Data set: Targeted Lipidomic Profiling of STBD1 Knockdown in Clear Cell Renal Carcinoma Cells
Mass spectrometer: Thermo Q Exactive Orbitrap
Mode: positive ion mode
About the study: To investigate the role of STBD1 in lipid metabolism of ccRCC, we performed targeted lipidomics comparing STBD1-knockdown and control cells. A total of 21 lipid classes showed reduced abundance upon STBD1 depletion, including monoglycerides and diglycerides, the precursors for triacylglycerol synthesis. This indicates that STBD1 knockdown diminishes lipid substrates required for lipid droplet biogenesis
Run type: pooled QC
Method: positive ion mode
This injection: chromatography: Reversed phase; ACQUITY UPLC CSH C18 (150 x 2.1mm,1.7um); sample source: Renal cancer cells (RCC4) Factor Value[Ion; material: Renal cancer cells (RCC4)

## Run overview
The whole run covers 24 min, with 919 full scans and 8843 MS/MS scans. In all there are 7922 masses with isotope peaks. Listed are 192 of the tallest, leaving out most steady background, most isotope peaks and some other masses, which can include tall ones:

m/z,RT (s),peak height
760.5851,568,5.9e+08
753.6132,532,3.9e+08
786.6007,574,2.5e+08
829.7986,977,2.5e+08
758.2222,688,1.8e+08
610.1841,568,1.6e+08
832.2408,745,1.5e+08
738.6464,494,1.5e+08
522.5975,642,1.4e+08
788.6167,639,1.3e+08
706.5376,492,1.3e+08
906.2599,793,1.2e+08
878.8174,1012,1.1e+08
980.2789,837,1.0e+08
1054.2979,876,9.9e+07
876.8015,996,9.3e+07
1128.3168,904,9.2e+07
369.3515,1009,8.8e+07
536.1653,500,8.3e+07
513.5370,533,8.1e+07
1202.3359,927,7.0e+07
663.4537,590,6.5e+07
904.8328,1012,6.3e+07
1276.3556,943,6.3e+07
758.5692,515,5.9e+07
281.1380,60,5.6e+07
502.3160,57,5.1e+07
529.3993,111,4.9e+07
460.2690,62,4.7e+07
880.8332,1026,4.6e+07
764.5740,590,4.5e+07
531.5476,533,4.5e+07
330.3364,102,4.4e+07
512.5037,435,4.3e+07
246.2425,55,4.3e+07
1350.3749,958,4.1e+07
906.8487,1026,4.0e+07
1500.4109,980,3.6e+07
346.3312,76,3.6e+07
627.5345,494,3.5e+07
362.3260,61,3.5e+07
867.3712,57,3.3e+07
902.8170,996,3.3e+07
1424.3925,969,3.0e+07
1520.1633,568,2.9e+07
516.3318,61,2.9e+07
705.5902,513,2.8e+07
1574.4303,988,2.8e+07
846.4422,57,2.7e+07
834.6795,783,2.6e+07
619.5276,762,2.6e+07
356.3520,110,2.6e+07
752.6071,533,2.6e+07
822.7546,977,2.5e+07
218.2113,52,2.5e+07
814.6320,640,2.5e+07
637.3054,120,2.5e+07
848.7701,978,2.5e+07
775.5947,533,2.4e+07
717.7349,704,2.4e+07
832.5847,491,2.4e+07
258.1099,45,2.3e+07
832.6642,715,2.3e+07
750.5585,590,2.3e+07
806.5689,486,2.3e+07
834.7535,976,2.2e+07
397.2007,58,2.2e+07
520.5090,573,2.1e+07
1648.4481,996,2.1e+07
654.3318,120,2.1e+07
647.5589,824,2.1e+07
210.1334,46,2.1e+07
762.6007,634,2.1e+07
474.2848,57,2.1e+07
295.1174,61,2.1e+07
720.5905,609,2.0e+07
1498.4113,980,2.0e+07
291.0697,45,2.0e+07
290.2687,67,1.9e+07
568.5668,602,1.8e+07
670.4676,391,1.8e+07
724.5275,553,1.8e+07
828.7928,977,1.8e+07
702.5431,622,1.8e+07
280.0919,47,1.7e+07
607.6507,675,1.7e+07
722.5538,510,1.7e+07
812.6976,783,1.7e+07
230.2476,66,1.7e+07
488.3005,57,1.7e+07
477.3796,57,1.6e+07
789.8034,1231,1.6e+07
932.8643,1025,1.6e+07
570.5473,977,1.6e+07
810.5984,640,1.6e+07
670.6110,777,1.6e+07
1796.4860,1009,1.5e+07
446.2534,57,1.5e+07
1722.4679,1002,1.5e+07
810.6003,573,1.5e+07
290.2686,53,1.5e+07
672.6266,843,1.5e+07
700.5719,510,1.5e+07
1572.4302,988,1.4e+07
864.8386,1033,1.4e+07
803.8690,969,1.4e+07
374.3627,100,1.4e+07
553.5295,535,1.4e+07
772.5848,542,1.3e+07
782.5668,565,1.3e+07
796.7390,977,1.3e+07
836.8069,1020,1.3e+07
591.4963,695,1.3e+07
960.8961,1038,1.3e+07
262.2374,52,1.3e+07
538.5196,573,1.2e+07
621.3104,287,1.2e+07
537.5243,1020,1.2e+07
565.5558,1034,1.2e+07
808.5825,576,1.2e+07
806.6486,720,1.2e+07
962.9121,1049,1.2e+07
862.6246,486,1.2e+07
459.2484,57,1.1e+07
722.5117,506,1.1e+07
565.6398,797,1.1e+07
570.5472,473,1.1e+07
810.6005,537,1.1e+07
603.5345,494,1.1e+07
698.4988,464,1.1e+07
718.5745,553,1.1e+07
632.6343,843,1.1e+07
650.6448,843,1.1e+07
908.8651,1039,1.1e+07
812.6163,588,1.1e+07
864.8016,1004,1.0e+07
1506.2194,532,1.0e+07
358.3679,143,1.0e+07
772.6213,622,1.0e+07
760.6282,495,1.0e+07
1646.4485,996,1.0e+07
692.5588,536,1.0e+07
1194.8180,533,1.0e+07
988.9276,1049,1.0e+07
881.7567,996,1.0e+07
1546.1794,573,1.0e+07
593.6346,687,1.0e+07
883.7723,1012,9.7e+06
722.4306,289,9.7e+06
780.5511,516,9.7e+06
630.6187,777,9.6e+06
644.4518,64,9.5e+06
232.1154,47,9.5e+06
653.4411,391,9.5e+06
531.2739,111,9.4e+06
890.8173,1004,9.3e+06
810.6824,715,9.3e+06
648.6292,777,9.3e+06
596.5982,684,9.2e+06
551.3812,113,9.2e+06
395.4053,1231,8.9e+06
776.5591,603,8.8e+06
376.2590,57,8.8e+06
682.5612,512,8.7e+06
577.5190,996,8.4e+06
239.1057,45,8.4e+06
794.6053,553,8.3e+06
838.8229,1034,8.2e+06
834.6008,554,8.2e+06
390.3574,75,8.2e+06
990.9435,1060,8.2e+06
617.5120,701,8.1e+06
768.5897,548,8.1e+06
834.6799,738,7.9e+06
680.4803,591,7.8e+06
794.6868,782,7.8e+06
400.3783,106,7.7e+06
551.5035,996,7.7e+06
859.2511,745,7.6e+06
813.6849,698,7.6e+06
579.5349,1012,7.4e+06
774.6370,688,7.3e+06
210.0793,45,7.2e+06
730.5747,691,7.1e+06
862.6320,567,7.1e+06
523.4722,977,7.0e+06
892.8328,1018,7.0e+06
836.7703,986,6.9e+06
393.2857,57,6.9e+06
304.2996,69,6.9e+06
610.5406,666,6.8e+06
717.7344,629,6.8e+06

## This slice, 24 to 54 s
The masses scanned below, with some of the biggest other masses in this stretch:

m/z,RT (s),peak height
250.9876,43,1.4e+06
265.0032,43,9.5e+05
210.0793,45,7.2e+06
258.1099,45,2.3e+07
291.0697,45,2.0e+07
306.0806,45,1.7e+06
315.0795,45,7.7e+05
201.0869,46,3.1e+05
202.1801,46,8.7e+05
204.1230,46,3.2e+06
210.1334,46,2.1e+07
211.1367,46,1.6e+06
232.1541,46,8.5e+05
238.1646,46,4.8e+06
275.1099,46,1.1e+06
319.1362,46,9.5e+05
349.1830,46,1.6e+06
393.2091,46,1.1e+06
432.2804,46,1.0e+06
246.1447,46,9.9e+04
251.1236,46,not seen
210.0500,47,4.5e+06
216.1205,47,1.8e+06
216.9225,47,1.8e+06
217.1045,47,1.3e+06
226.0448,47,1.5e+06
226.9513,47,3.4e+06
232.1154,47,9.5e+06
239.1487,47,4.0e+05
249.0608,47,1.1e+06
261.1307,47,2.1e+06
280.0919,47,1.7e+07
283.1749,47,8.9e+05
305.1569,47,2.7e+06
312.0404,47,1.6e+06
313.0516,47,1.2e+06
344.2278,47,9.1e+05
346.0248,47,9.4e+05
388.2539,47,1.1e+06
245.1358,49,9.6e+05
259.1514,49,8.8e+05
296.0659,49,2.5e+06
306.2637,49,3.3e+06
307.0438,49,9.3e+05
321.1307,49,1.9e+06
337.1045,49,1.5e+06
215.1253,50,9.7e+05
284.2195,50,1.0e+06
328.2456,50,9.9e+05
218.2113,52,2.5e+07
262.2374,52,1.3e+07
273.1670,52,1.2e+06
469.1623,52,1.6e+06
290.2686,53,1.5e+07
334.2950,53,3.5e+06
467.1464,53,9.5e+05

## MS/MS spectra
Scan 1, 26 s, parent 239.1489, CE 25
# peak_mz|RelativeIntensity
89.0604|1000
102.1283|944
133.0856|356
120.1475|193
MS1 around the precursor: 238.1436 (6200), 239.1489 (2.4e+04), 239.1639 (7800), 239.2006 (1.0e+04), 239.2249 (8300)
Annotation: Tentatively pentaethylene glycol, OCCOCCOCCOCCOCCO (C10H22O6, [M+H]+). Estimated probability 0.67. The spectrum may be mixed.
Structure candidates for C10H22O6 [M+H]+, most likely first: pentaethylene glycol, OCCOCCOCCOCCOCCO 0.67 | none of these 0.33
Peaks: m/z 89.0604 C4H9O2+ | m/z 133.0856 C6H13O3+

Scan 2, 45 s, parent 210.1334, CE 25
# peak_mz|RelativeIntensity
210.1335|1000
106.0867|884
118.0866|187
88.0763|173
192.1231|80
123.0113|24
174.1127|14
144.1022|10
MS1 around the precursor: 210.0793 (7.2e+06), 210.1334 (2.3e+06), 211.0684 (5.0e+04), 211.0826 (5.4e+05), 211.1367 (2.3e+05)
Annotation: Tentatively bis-tris, OCCN(CCO)C(CO)(CO)CO (C8H19NO5, [M+H]+). Estimated probability 0.66. The spectrum may be mixed.
Structure candidates for C8H19NO5 [M+H]+, most likely first: bis-tris, OCCN(CCO)C(CO)(CO)CO 0.66 | none of these 0.34
Peaks: m/z 88.0763 C4H10NO+ | m/z 106.0867 C4H12NO2+ | m/z 118.0866 C5H12NO2+ (loss of C3H8O3) | m/z 192.1231 C8H18NO4+ (loss of H2O) | m/z 210.1335 C8H20NO5+ precursor

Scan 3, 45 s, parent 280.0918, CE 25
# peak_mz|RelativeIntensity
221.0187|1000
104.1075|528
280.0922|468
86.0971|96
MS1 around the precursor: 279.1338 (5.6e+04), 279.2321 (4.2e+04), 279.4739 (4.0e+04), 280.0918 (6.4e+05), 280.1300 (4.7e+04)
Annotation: [M+Na]+ of C8H20NO6P: Glycero-3-phosphocholine, C[N+](C)(C)CCOP(=O)([O-])OCC(O)CO. Estimated probability 0.98.
Structure candidates for C8H20NO6P [M+Na]+, most likely first: Glycero-3-phosphocholine, C[N+](C)(C)CCOP(=O)([O-])OCC(O)CO 0.98 | none of these 0.02
Peaks: m/z 86.0971 C5H12N+ | m/z 104.1075 C5H14NO+ choline | m/z 221.0187 C5H11NaO6P+ (piece *CCOP(=O)([O-])OCC(O)CO) | m/z 280.0922 C8H20NNaO6P+ precursor

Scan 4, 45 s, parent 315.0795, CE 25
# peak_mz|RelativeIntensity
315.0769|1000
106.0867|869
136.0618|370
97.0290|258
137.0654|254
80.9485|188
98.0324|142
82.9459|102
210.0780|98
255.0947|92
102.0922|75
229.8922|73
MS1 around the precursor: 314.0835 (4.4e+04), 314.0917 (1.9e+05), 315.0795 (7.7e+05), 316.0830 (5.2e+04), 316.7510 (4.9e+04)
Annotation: Formula candidates: C10H16N2NaO8+, score 0.26. Low-mass fragments fit 106.0867 C4H12NO2+, 102.0922 C5H12NO+, 97.0290 C5H5O2+.

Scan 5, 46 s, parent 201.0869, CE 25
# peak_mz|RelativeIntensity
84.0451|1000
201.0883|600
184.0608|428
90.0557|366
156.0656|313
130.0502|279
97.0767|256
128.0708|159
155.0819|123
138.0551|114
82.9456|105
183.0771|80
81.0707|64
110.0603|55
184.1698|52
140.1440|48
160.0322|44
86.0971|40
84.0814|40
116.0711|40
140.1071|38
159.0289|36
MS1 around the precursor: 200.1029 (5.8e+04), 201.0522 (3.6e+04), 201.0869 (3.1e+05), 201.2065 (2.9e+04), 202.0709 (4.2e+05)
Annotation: Tentatively CC(NC(=O)CCC(N)C(=O)O)C(=O)O or a related isomer (C8H14N2O5, [M+H-H2O]+). Estimated probability 0.58.
Structure candidates for C8H14N2O5 [M+H-H2O]+, most likely first: CC(NC(=O)CCC(N)C(=O)O)C(=O)O 0.41 | Alanine glutamate, CC(N)C(=O)NC(CCC(=O)O)C(=O)O 0.05 | r-glutamyl alanine, CC(NC(=O)C(N)CCC(=O)O)C(=O)O 0.05 | 2-amino-5-[(2S)-2-aminopropanoyl]oxy-5-oxopentanoic acid, CC(N)C(=O)OC(=O)CCC(N)C(=O)O 0.03 | none of these 0.46
Peaks: m/z 81.0707 C6H9+ | m/z 84.0451 C4H6NO+ | m/z 84.0814 C5H10N+ | m/z 86.0971 C5H12N+ | m/z 90.0557 C3H8NO2+ | m/z 97.0767 C5H9N2+ | m/z 110.0603 C6H8NO+ (loss of C2H5NO3) | m/z 128.0708 C6H10NO2+ (loss of C2H3NO2) | m/z 130.0502 C5H8NO3+ (loss of C3H5NO) | m/z 138.0551 C7H8NO2+ (loss of CH5NO2) | m/z 155.0819 C7H11N2O2+ (loss of CH2O2) | m/z 156.0656 C7H10NO3+ (loss of CH3NO) | m/z 183.0771 C8H11N2O3+ (loss of H2O) | m/z 184.0608 C8H10NO4+ (loss of NH3) | m/z 201.0883 C8H13N2O4+ precursor

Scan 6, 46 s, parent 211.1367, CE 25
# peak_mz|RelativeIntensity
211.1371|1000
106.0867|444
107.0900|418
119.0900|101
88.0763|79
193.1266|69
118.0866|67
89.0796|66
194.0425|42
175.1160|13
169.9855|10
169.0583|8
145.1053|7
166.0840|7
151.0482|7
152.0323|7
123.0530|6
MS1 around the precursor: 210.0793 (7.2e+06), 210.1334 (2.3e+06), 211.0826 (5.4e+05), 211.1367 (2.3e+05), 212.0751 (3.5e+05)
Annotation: Composition C8H20NO5+; not identified further. The selected precursor is its M+1 isotope peak. The spectrum may be mixed.

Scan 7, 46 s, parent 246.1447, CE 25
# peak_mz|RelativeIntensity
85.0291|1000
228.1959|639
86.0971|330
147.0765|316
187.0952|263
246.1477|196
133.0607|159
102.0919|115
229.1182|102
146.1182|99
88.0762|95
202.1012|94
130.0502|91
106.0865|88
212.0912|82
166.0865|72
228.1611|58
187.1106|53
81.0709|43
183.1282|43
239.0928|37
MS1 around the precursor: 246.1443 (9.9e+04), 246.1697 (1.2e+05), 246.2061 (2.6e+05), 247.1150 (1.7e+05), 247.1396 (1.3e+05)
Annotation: Low-mass fragments fit 146.1182 C7H16NO2+, 130.0502 C5H8NO3+, 106.0865 C4H12NO2+, 102.0919 C5H12NO+, 88.0762 C4H10NO+, 86.0971 C5H12N+, 85.0291 C4H5O2+. Often a marker: 86.0971 (leucine or isoleucine immonium); isomers are possible. The spectrum may be mixed.

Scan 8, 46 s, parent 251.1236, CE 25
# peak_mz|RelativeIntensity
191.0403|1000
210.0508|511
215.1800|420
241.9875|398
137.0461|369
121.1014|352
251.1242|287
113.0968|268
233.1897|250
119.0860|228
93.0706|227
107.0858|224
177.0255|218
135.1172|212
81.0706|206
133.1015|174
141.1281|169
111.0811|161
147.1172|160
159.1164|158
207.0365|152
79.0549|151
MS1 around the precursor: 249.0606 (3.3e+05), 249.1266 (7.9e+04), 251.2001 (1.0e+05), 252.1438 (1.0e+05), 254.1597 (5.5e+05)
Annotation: Low-mass fragments fit 137.0461 C5H5N4O+, 121.1014 C9H13+, 119.0860 C9H11+, 113.0968 C7H13O+, 111.0811 C7H11O+, 107.0858 C8H11+, 93.0706 C7H9+, 81.0706 C6H9+, 79.0549 C6H7+.

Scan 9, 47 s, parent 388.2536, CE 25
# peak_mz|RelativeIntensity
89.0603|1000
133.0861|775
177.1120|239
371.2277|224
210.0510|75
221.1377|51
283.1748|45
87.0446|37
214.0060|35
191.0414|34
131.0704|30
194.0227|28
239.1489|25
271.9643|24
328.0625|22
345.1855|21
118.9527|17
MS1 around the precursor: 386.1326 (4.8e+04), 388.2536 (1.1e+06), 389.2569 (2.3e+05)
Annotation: [M+NH4]+ of C16H34O9, probably Octaethylene glycol, OCCOCCOCCOCCOCCOCCOCCOCCO. Estimated probability 0.90.
Structure candidates for C16H34O9 [M+NH4]+, most likely first: Octaethylene glycol, OCCOCCOCCOCCOCCOCCOCCOCCO 0.90 | none of these 0.10
Peaks: m/z 89.0603 C4H9O2+ (piece *CCOCCO) | m/z 133.0861 C6H13O3+ (piece *CCOCCOCCO) | m/z 177.1120 C8H17O4+ (piece *CCOCCOCCOCCO)

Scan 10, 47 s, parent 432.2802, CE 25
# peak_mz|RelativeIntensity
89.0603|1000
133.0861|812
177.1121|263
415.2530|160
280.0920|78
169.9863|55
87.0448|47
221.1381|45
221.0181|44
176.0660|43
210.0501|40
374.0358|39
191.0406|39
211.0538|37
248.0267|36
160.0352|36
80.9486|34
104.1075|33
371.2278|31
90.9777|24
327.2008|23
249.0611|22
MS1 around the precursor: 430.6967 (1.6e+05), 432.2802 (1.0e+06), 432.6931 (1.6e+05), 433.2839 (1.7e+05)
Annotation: [M+NH4]+ of C18H38O10, probably Nonaethylene glycol, OCCOCCOCCOCCOCCOCCOCCOCCOCCO. Estimated probability 0.86.
Structure candidates for C18H38O10 [M+NH4]+, most likely first: Nonaethylene glycol, OCCOCCOCCOCCOCCOCCOCCOCCOCCO 0.86 | none of these 0.14
Peaks: m/z 87.0448 C4H7O2+ | m/z 89.0603 C4H9O2+ (piece *CCOCCO) | m/z 133.0861 C6H13O3+ (piece *CCOCCOCCO) | m/z 177.1121 C8H17O4+ (piece *CCOCCOCCOCCO)

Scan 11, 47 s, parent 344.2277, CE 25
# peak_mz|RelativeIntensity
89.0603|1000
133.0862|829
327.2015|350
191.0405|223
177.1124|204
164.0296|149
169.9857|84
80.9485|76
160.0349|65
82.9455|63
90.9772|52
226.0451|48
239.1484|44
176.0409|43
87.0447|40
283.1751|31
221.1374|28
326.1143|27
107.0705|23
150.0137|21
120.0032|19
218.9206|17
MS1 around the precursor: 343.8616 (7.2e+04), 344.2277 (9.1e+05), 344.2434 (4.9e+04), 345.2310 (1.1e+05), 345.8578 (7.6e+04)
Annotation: [M+NH4]+ of C14H30O8: heptaethylene glycol, OCCOCCOCCOCCOCCOCCOCCO. Estimated probability 0.93. Likely class: Organooxygen compounds.
Structure candidates for C14H30O8 [M+NH4]+, most likely first: heptaethylene glycol, OCCOCCOCCOCCOCCOCCOCCO 0.93 | none of these 0.07
Peaks: m/z 87.0447 C4H7O2+ | m/z 89.0603 C4H9O2+ (piece *CCOCCO) | m/z 133.0862 C6H13O3+ (piece *CCOCCOCCO) | m/z 177.1124 C8H17O4+ (piece *CCOCCOCCOCCO)

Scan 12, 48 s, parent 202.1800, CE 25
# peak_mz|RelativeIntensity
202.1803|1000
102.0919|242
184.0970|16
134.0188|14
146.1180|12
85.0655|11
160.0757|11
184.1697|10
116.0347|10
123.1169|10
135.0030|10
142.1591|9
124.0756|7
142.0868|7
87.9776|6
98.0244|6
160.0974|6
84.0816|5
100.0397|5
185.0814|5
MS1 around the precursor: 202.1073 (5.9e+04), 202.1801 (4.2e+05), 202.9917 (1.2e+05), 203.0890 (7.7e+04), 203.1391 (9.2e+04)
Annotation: Tentatively 4-Hydroxy-1-(2-hydroxyethyl)-2,2,6,6-tetramethylpiperidine, CC1(C)CC(O)CC(C)(C)N1CCO (C11H23NO2, [M+H]+). Estimated probability 0.67.
Structure candidates for C11H23NO2 [M+H]+, most likely first: 4-Hydroxy-1-(2-hydroxyethyl)-2,2,6,6-tetramethylpiperidine, CC1(C)CC(O)CC(C)(C)N1CCO 0.67 | 1-(2-hydroxyethyl)-2,2,5,6-tetramethylpiperidin-4-ol, CC1C(O)CC(C)(C)N(CCO)C1C 0.03 | none of these 0.30
Peaks: m/z 85.0655 C5H9O+ | m/z 102.0919 C5H12NO+ | m/z 146.1180 C7H16NO2+ (loss of C4H8) | m/z 184.1697 C11H22NO+ (loss of H2O) | m/z 202.1803 C11H24NO2+ precursor

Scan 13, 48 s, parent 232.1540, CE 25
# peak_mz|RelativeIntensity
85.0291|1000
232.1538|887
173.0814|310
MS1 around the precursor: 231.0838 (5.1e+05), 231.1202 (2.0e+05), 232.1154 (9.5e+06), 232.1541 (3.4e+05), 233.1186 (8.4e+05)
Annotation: Composition C11H22NO4+; not identified further. Estimated probability 1.00.
Peaks: m/z 85.0291 C4H5O2+ | m/z 173.0814 C8H13O4+ (loss of C3H9N) | m/z 232.1538 C11H22NO4+ precursor

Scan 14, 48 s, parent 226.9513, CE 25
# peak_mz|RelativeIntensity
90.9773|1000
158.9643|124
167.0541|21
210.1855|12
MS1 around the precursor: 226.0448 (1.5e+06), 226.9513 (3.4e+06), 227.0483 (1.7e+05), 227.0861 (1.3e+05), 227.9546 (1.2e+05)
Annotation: Likely salt cluster ion. Estimated probability 0.97.

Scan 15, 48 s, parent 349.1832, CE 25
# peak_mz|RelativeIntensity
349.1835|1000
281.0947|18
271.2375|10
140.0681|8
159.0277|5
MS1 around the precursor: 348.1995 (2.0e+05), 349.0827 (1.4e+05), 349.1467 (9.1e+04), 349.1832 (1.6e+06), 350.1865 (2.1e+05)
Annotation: Comes out with scan 11, and the two masses fit one molecule, C14H30O8, as [M+NH4]+ there and [M+Na]+ here. The ion is then C14H30NaO8+.

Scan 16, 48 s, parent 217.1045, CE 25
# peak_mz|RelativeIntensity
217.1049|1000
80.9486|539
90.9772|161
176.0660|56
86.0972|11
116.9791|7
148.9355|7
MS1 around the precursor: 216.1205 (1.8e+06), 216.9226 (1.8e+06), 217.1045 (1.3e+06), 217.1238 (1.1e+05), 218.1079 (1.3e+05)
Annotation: Likely inorganic or metal-containing ion. Estimated probability 0.80. The spectrum may be mixed.

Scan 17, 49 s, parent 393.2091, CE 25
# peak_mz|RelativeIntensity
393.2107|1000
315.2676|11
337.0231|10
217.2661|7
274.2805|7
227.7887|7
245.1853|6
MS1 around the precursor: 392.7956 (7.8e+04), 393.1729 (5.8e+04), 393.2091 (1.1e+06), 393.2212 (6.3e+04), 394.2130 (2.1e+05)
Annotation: Elutes with scan 9, and together they fit one molecule, C16H34O9, as [M+NH4]+ there and [M+Na]+ here. The ion is then C16H34NaO9+.

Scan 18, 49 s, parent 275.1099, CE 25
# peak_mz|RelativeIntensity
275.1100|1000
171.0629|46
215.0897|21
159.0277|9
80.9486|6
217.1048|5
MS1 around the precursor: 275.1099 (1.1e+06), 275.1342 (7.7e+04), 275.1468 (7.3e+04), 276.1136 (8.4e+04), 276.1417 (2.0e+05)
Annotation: Best ion formula, uncertain: C10H20NaO7+. Estimated probability 0.55.
Peaks: m/z 159.0277 C4H8NaO5+ | m/z 171.0629 C6H12NaO4+ | m/z 215.0897 C8H16NaO5+ (loss of C2H4O2) | m/z 217.1048 C8H18NaO5+ (loss of C2H2O2) | m/z 275.1100 C10H20NaO7+ precursor

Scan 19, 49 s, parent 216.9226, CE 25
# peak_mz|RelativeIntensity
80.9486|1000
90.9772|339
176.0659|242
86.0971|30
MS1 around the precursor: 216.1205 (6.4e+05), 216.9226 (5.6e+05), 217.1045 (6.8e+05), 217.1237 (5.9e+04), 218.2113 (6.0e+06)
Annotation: Likely inorganic or metal-containing ion. Estimated probability 0.65. The spectrum may be mixed.

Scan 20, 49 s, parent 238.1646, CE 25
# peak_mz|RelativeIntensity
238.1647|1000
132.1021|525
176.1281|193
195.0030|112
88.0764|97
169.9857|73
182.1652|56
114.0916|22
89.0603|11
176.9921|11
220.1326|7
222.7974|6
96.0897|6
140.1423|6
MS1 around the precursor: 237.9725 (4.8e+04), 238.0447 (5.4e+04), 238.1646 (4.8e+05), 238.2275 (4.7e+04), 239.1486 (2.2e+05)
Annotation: Ion C10H24NO5+, likely [M+H]+ of C10H23NO5; structure open. Estimated probability 0.98.
Structure candidates for C10H23NO5 [M+H]+, most likely first: OCCOCCOCCN(CCO)CCO 0.12 | OCCOCCNCCOCCOCCO 0.09 | none of these 0.79
Peaks: m/z 88.0764 C4H10NO+ | m/z 114.0916 C6H12NO+ | m/z 132.1021 C6H14NO2+ | m/z 176.1281 C8H18NO3+ (loss of C2H6O2) | m/z 238.1647 C10H24NO5+ precursor

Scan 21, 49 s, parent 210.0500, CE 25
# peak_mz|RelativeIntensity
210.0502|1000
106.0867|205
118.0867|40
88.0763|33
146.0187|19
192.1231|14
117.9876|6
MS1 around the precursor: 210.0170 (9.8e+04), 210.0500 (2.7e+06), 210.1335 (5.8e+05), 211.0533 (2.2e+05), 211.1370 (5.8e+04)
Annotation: Not annotated.

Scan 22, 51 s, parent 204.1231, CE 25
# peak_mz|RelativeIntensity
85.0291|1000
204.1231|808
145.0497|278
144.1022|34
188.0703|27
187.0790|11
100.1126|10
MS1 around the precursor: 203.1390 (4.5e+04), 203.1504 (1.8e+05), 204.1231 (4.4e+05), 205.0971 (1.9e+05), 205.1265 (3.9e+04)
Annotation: Composition C9H18NO4+; not identified further. Estimated probability 1.00.
Peaks: m/z 85.0291 C4H5O2+ | m/z 145.0497 C6H9O4+ (loss of C3H9N) | m/z 204.1231 C9H18NO4+ precursor

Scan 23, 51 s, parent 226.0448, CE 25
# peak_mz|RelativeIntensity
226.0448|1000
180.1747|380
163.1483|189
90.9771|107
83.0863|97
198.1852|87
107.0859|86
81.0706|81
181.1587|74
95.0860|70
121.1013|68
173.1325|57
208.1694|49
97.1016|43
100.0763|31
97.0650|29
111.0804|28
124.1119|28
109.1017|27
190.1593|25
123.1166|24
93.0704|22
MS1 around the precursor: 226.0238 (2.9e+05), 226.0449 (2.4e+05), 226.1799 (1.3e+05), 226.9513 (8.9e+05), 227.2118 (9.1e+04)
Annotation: Likely inorganic or metal-containing ion. This scan alone may not settle the call. Estimated probability 0.78. The spectrum may be mixed.

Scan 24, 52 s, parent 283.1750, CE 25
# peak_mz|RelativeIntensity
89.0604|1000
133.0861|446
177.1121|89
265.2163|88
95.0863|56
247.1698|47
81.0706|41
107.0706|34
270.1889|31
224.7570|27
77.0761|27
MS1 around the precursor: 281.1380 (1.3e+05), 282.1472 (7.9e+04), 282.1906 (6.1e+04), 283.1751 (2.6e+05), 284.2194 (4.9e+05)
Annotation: [M+H]+ of C12H26O7: Hexaethylene glycol, OCCOCCOCCOCCOCCOCCO. Estimated probability 0.90.
Structure candidates for C12H26O7 [M+H]+, most likely first: Hexaethylene glycol, OCCOCCOCCOCCOCCOCCO 0.90 | none of these 0.10
Peaks: m/z 81.0706 C6H9+ | m/z 89.0604 C4H9O2+ (piece *CCOCCO) | m/z 95.0863 C7H11+ | m/z 133.0861 C6H13O3+ (piece *CCOCCOCCO) | m/z 177.1121 C8H17O4+ (piece *CCOCCOCCOCCO)

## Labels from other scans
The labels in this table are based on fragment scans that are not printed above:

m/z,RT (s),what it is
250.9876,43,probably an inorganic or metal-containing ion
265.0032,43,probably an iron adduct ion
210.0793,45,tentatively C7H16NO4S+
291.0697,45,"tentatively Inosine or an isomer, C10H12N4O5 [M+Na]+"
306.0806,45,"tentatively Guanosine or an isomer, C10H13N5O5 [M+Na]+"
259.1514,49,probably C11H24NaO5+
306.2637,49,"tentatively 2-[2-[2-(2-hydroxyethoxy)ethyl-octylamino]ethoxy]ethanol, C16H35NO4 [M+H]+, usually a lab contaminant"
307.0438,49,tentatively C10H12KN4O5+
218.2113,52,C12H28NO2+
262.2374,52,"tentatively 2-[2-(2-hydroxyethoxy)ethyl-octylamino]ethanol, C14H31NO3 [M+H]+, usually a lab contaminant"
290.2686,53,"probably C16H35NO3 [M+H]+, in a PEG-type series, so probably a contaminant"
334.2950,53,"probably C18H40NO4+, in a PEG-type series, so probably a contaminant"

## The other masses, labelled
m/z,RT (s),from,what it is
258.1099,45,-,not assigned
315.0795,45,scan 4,not assigned
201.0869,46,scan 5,"tentatively CC(NC(=O)CCC(N)C(=O)O)C(=O)O or an isomer, C8H14N2O5 [M+H-H2O]+"
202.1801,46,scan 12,"tentatively 4-Hydroxy-1-(2-hydroxyethyl)-2,2,6,6-tetramethylpiperidine, C11H23NO2 [M+H]+, usually a lab contaminant"
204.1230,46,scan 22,C9H18NO4+
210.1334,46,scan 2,"tentatively bis-tris, C8H19NO5 [M+H]+ (the spectrum may be mixed), usually a lab contaminant"
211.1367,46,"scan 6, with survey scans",probably an isotope peak of 210.1334
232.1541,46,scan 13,C11H22NO4+
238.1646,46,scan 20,probably C10H23NO5 [M+H]+
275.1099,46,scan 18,tentatively C10H20NaO7+
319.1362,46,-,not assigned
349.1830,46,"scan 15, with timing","probably [M+Na]+ of the molecule that gives 344.2278 (heptaethylene glycol), usually a lab contaminant"
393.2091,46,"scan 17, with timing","probably [M+Na]+ of the molecule that gives 388.2539 (likely Octaethylene glycol), usually a lab contaminant"
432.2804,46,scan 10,"likely Nonaethylene glycol, C18H38O10 [M+NH4]+, usually a lab contaminant"
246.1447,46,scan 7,not assigned
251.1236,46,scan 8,not assigned
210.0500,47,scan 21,not assigned
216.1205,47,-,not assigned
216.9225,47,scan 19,probably an inorganic or metal-containing ion
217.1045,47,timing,probably an in-source fragment of the molecule that gives 275.1099 (tentatively C10H20NaO7+)
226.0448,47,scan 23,probably an inorganic or metal-containing ion
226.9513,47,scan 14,probably a salt cluster ion
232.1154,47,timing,"probably [M+Na]+ of the molecule that gives 210.1334 (tentatively bis-tris), usually a lab contaminant"
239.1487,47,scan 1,"tentatively pentaethylene glycol, C10H22O6 [M+H]+ (the spectrum may be mixed), usually a lab contaminant"
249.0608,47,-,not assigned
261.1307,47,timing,"probably [M+Na]+ of the molecule that gives 239.1487 (tentatively pentaethylene glycol), usually a lab contaminant"
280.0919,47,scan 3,"Glycero-3-phosphocholine, C8H20NO6P [M+Na]+"
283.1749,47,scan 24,"Hexaethylene glycol, C12H26O7 [M+H]+, usually a lab contaminant"
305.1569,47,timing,"probably [M+Na]+ of the molecule that gives 283.1749 (Hexaethylene glycol), usually a lab contaminant"
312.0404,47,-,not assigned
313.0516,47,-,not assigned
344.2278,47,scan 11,"heptaethylene glycol, C14H30O8 [M+NH4]+, usually a lab contaminant"
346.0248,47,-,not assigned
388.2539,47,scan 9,"likely Octaethylene glycol, C16H34O9 [M+NH4]+, usually a lab contaminant"
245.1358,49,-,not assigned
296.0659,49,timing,probably [M+K]+ of the molecule that gives 280.0919 (Glycero-3-phosphocholine)
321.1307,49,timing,"probably [M+K]+ of the molecule that gives 283.1749 (Hexaethylene glycol), usually a lab contaminant"
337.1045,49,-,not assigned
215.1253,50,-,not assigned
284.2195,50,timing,"probably [M+Na]+ of the molecule that gives 262.2374 (C14H31NO3), usually a lab contaminant"
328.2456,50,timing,"probably [M+Na]+ of the molecule that gives 306.2637 (C16H35NO4), usually a lab contaminant"
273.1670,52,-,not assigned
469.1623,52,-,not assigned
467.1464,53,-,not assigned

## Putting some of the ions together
- At 46 s, 2 masses probably come from one molecule, tentatively bis-tris (C8H19NO5), usually a lab contaminant: 210.1334 [M+H]+ and 232.1154 [M+Na]+.
- At 47 s, 2 masses probably come from one molecule, Glycero-3-phosphocholine (C8H20NO6P): 280.0919 [M+Na]+ and 296.0659 [M+K]+.
- At 47 s, 2 masses probably come from one molecule, likely Octaethylene glycol (C16H34O9), usually a lab contaminant: 388.2539 [M+NH4]+ and 393.2091 [M+Na]+.
- At 47 s, 2 masses probably come from one molecule, heptaethylene glycol (C14H30O8), usually a lab contaminant: 344.2278 [M+NH4]+ and 349.1830 [M+Na]+.
- At 47 s, 3 masses probably come from one molecule, Hexaethylene glycol (C12H26O7), usually a lab contaminant: 283.1749 [M+H]+, 305.1569 [M+Na]+ and 321.1307 [M+K]+.
- At 47 s, 2 masses probably come from one molecule, tentatively pentaethylene glycol (C10H22O6), usually a lab contaminant: 239.1487 [M+H]+ and 261.1307 [M+Na]+.
- At 49 s, 2 masses probably come from one molecule, tentatively 2-[2-[2-(2-hydroxyethoxy)ethyl-octylamino]ethoxy]ethanol (C16H35NO4), usually a lab contaminant: 306.2637 [M+H]+ and 328.2456 [M+Na]+.
- At 52 s, 2 masses probably come from one molecule, tentatively 2-[2-(2-hydroxyethoxy)ethyl-octylamino]ethanol (C14H31NO3), usually a lab contaminant: 262.2374 [M+H]+ and 284.2195 [M+Na]+.